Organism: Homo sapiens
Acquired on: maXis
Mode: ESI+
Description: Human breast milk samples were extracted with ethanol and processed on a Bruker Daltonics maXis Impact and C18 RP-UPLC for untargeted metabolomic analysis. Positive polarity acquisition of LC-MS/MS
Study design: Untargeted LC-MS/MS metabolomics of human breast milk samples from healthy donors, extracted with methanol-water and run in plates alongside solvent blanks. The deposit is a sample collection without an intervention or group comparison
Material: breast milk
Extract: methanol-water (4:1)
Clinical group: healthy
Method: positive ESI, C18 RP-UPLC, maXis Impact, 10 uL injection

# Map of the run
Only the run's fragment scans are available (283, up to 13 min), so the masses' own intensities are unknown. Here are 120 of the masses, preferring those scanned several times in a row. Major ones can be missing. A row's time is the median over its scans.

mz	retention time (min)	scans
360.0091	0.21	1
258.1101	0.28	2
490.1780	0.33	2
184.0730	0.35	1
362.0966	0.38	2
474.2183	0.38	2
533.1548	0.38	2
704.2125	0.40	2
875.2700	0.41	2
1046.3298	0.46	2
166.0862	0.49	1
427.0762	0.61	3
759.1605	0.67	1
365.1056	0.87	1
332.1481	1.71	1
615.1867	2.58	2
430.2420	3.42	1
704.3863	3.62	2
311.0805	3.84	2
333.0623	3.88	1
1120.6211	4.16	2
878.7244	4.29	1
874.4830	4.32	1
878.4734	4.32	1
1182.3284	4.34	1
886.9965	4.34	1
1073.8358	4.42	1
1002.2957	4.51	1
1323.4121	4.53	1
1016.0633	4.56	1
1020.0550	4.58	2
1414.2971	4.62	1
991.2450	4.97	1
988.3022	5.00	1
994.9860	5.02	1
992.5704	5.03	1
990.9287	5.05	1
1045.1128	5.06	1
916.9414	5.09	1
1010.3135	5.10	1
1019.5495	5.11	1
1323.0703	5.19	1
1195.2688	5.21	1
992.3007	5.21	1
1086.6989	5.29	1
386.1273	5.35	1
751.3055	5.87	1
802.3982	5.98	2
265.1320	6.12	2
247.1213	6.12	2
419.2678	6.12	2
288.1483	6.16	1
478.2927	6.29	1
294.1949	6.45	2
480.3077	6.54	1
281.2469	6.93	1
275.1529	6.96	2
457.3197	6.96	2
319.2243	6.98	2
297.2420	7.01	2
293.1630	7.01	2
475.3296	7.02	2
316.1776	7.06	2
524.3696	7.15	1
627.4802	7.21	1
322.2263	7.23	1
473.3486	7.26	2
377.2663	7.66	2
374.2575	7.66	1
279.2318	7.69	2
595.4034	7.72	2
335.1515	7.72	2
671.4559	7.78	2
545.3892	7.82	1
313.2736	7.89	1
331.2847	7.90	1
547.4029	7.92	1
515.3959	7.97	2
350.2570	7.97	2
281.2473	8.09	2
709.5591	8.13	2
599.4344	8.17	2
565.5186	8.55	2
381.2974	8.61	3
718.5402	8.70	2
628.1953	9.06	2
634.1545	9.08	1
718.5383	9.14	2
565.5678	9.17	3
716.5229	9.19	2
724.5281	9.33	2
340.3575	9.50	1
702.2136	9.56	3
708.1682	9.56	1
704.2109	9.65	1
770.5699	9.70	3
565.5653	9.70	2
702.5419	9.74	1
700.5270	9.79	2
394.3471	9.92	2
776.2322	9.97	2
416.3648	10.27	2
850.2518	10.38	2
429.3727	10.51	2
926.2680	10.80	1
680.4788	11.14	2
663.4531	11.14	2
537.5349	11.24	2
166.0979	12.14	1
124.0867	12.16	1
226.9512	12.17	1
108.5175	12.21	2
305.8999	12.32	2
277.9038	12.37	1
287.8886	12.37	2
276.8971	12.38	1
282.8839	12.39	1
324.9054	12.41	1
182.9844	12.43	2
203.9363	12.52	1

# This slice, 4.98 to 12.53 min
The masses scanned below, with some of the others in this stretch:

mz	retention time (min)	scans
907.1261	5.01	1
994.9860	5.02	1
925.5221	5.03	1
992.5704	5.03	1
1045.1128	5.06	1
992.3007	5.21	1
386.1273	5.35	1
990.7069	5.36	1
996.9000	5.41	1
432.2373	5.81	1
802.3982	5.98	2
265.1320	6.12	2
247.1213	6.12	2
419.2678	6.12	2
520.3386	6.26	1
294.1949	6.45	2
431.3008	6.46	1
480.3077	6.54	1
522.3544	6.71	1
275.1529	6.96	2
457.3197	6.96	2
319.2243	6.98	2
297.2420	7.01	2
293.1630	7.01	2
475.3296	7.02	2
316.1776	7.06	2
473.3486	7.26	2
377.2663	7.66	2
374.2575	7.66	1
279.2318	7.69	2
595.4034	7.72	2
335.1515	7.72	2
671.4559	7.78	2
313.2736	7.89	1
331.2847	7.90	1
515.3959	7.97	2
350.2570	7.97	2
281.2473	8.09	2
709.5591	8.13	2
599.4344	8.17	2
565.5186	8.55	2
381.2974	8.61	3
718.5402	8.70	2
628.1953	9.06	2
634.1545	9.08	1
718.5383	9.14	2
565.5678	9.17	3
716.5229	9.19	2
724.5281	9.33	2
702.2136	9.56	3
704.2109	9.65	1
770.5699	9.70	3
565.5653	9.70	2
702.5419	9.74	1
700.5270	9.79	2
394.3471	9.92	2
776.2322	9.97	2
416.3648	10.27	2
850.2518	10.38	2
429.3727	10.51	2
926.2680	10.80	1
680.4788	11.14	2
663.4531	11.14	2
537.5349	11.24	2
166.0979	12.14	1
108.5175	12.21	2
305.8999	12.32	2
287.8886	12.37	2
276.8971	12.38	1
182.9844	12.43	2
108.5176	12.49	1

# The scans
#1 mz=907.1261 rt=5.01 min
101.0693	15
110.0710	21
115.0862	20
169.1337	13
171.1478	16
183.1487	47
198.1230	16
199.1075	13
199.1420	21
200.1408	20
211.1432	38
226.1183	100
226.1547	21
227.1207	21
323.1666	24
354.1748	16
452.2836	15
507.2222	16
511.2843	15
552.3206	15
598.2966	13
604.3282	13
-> Fragments with one fitting formula: 169.1337 C9H17N2O+, 115.0862 C5H11N2O+, 110.0710 C5H8N3+.

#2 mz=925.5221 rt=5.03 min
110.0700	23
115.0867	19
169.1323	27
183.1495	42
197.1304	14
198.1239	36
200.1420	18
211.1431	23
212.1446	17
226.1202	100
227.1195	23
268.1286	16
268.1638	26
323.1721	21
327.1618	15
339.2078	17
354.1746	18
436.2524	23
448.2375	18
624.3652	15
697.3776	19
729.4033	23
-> Fragments with one fitting formula: 115.0867 C5H11N2O+.

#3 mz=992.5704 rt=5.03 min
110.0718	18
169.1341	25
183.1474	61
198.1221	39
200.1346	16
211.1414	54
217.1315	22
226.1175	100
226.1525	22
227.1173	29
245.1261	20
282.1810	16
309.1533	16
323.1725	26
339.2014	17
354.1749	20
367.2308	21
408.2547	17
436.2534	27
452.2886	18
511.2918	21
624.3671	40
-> Fragments with one fitting formula: 169.1341 C9H17N2O+.

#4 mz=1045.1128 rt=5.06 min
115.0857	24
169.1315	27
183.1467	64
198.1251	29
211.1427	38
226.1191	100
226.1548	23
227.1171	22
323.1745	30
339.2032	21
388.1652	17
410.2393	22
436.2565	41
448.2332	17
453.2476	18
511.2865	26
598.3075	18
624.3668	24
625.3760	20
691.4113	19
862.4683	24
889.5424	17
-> Fragments with one fitting formula: 115.0857 C5H11N2O+.

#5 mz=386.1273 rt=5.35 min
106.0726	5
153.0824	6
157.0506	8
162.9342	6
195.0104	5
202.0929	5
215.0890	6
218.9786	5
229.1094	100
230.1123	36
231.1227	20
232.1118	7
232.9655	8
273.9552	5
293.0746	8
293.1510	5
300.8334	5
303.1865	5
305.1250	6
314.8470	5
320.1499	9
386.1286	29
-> Ion C18H20N5O3S+, likely [M+H]+ of C18H19N5O3S; structure open.
Peak assignments:
386.1286: C18H20N5O3S+ (precursor)
320.1499: C18H18N5O+
293.0746: C17H13N2OS+
215.0890: C14H15S+
202.0929: C6H12N5O3+
195.0104: C9H7O3S+
157.0506: C8H5N4+
Candidates for C18H19N5O3S [M+H]+, with the chance of each:
COc1ccc(C)c(Nc2nccnc2NS(=O)(=O)c2cccc(N)c2)c1, p=15%
other, p=85%

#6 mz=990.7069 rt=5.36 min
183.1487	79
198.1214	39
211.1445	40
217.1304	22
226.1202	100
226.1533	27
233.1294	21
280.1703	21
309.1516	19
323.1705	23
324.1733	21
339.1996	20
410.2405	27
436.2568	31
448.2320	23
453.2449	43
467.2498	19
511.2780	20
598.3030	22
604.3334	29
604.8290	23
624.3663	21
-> Unassigned.

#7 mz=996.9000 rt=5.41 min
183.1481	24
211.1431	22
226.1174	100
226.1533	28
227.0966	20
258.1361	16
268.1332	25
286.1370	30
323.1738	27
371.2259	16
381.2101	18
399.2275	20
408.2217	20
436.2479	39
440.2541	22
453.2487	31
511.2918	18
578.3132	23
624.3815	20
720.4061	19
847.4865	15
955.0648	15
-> Tentative composition C64H118NO6+. A better scan would help confirm this. Some main peaks are unassigned, so the spectrum may be mixed.

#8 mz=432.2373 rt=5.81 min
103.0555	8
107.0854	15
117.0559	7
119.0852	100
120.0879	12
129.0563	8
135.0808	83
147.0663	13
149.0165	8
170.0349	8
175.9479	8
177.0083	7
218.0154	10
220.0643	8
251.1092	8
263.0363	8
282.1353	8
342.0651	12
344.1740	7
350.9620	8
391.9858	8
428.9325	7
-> Tentative composition C24H34NO6+.
Peak assignments:
135.0808: C9H11O+
119.0852: C9H11+
107.0854: C8H11+

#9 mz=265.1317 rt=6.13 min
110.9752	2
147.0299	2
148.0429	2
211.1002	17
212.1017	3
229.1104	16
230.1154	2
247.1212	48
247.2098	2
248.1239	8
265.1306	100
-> Candidate ion formulas, none certain: C10H22N2O4P+ 0.14. Neutral losses: H2O to 247.1212, 2 H2O to 229.1104, 3 H2O to 211.1002.

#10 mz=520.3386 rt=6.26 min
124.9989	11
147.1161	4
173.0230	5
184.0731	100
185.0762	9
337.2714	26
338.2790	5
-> Tentatively the lipid LPC 18:2 (C26H50NO7P, [M+H]+). A better scan would help confirm this.
Peak assignments:
184.0731: C5H15NO4P+
147.1161: C11H15+
124.9989: C2H6O4P+

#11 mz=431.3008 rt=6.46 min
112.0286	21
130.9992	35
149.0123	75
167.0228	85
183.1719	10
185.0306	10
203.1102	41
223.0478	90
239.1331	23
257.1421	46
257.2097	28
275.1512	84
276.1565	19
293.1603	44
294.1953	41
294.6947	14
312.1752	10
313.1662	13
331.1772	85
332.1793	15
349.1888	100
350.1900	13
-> Unassigned.

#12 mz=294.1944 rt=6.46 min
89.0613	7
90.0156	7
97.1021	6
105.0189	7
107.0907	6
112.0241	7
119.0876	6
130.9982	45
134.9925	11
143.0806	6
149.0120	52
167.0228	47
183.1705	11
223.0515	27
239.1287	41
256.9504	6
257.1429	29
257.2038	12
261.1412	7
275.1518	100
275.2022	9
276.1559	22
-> Unknown.

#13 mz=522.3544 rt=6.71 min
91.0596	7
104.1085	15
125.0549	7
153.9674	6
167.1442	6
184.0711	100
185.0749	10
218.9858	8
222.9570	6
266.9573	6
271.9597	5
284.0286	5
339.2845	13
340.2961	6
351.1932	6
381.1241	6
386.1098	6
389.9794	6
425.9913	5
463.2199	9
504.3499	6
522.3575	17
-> The ion is C26H53NO7P+.

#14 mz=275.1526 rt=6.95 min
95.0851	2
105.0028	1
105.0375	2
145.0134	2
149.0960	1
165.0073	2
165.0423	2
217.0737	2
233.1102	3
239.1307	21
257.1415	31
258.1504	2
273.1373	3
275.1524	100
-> Neutral losses: H2O to 257.1415, 2 H2O to 239.1307. Fragments with one fitting formula: 95.0851 C7H11+.

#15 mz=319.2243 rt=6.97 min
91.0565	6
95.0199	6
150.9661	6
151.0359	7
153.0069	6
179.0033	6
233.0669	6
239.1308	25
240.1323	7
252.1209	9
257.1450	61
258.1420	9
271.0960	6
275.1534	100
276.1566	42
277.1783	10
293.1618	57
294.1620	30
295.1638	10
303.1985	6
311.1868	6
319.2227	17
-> The ion is C18H32NaO3+. This ion alone may not settle the call. Some main peaks are unassigned, so the spectrum may be mixed.

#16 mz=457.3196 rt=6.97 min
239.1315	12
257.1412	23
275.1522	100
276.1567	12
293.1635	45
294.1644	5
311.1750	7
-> Candidate ion formulas, none certain: C24H46N2O4P+ 0.39.

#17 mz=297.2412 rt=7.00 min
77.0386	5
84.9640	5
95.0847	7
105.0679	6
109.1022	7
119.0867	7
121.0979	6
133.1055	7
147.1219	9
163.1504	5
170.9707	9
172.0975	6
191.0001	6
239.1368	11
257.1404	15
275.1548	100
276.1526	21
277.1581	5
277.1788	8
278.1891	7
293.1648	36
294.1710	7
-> Tentative composition C18H33O3+. A better scan would help confirm this. Some main peaks are unassigned, so the spectrum may be mixed.

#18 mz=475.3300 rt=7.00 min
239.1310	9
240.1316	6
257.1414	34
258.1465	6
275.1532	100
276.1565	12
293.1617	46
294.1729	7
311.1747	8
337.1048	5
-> Candidate ion formulas, none certain: C29H44N2NaO2+ 0.09.

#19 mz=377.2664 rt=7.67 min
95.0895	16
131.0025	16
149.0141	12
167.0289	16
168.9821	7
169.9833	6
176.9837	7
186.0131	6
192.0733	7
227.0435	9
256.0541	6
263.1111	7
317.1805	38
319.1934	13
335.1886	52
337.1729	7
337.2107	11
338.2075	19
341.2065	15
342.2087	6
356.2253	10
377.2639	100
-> The ion is C21H38NaO4+. This ion alone may not settle the call. Some main peaks are unassigned, so the spectrum may be mixed.

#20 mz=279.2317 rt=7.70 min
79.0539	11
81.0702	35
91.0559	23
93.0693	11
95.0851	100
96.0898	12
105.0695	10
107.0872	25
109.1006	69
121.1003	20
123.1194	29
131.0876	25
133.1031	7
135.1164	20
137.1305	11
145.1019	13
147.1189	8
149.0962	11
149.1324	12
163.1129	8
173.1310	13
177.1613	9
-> Likely the lipid FA 18:3 (C18H30O2, [M+H]+).
Peak assignments:
149.1324: C11H17+
149.0962: C10H13O+
145.1019: C11H13+
135.1164: C10H15+
121.1003: C9H13+
109.1006: C8H13+
105.0695: C8H9+
95.0851: C7H11+
93.0693: C7H9+
81.0702: C6H9+
79.0539: C6H7+

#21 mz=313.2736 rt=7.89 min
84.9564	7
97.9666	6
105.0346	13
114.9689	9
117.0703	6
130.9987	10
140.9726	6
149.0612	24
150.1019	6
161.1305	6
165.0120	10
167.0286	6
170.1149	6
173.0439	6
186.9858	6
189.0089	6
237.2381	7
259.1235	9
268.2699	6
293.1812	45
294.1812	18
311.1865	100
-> Tentative composition C19H37O3+. This ion alone may not settle the call. Some main peaks are unassigned, so the spectrum may be mixed.

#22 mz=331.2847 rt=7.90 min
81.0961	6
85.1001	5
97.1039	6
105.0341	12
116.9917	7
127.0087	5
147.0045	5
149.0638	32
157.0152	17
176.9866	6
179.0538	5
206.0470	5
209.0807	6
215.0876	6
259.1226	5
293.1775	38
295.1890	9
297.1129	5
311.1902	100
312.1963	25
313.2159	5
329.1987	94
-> The ion is C19H39O4+. A better scan would help confirm this. Some main peaks are unassigned, so the spectrum may be mixed.

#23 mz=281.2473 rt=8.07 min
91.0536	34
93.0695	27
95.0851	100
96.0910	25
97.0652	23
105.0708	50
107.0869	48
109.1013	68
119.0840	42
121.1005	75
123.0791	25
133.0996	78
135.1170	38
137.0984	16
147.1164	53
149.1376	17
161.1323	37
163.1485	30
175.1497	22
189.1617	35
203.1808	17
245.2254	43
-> The ion is C18H33O2+. A better scan would help confirm this.
Peak assignments:
245.2254: C18H29+
163.1485: C12H19+
147.1164: C11H15+
135.1170: C10H15+
121.1005: C9H13+
109.1013: C8H13+
105.0708: C8H9+
97.0652: C6H9O+
95.0851: C7H11+
93.0695: C7H9+
91.0536: C7H7+

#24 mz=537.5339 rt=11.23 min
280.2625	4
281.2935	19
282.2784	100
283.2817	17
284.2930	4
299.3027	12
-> Tentatively N-[2-(hexadecanoylamino)ethyl]hexadecanamide, CCCCCCCCCCCCCCCC(=O)NCCNC(=O)CCCCCCCCCCCCCCC or a related isomer (C34H68N2O2, [M+H]+). A better scan would help confirm this.
Peak assignments:
282.2784: C18H36NO+
280.2625: C18H34NO+

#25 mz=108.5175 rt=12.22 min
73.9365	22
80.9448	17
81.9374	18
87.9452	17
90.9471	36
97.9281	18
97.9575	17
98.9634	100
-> Likely inorganic or metal-containing ion.

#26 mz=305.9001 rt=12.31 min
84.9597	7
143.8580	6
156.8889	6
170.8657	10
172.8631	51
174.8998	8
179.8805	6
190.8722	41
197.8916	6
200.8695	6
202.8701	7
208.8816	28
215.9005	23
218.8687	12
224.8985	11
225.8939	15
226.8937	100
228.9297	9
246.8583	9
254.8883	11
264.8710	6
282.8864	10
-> Likely inorganic or metal-containing ion.

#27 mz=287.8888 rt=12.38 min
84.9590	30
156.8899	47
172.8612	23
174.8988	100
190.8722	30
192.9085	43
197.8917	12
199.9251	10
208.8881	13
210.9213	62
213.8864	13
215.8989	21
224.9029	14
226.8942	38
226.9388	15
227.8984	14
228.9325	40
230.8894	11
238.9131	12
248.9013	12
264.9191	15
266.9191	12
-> Likely inorganic or metal-containing ion.

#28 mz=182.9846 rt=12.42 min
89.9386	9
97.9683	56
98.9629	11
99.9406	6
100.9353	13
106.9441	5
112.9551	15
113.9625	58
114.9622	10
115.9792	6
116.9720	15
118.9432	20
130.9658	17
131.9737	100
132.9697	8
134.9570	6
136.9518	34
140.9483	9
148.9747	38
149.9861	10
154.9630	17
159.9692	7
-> Likely inorganic or metal-containing ion.

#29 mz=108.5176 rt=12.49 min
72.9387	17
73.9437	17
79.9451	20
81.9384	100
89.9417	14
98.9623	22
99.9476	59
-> Likely inorganic or metal-containing ion.

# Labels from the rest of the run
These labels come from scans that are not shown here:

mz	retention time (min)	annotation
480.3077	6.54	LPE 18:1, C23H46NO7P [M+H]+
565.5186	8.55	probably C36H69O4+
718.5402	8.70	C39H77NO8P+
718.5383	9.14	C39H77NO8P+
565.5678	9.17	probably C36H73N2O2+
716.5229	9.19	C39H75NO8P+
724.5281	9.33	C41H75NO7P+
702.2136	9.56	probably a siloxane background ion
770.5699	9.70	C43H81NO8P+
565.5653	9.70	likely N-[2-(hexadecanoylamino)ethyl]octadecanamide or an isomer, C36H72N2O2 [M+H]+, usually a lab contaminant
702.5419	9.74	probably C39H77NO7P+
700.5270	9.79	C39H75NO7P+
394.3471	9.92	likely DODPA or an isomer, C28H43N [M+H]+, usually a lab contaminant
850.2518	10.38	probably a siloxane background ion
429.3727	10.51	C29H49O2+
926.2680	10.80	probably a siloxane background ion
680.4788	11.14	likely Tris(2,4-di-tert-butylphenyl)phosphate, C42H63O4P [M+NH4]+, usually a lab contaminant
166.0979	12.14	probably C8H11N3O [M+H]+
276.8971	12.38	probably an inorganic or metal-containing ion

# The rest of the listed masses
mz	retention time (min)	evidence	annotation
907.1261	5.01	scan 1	unlabelled
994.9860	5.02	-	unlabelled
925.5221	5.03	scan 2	unlabelled
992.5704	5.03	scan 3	unlabelled
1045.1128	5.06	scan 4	unlabelled
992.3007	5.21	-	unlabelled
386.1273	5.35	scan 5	probably C18H19N5O3S [M+H]+
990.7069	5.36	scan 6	unlabelled
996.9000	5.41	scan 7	tentatively C64H118NO6+ (the spectrum may be mixed)
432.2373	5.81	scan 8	tentatively C24H34NO6+
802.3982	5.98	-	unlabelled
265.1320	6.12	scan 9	unlabelled
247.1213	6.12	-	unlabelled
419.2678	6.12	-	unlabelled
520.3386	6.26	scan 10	tentatively LPC 18:2, C26H50NO7P [M+H]+
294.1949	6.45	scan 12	unlabelled
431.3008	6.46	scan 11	unlabelled
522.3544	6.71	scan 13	probably C26H53NO7P+
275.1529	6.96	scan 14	unlabelled
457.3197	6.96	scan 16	unlabelled
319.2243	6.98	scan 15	probably C18H32NaO3+ (the spectrum may be mixed)
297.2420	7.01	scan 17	tentatively C18H33O3+ (the spectrum may be mixed)
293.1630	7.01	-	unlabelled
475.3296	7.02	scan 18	unlabelled
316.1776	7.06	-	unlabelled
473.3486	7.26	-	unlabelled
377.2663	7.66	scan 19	probably C21H38NaO4+ (the spectrum may be mixed)
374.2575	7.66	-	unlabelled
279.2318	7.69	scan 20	likely FA 18:3, C18H30O2 [M+H]+
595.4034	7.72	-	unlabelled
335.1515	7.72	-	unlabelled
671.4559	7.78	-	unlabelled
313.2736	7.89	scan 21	tentatively C19H37O3+ (the spectrum may be mixed)
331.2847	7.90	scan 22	probably C19H39O4+ (the spectrum may be mixed)
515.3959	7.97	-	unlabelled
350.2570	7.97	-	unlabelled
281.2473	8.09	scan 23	probably C18H33O2+
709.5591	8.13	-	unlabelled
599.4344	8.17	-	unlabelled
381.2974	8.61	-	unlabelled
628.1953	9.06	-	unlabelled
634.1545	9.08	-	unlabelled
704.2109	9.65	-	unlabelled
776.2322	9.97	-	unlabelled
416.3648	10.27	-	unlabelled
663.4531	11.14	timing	probably [M+H]+ of the molecule that gives 680.4788 (likely Tris(2,4-di-tert-butylphenyl)phosphate), usually a lab contaminant
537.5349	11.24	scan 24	tentatively N-[2-(hexadecanoylamino)ethyl]hexadecanamide or an isomer, C34H68N2O2 [M+H]+, usually a lab contaminant
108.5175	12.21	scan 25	probably an inorganic or metal-containing ion
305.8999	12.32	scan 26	probably an inorganic or metal-containing ion
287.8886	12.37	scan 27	probably an inorganic or metal-containing ion
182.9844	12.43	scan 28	probably an inorganic or metal-containing ion
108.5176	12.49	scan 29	probably an inorganic or metal-containing ion

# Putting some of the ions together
- At 11.14 min, 2 masses probably come from one molecule, likely Tris(2,4-di-tert-butylphenyl)phosphate (C42H63O4P), usually a lab contaminant: 680.4788 [M+NH4]+ and 663.4531 [M+H]+.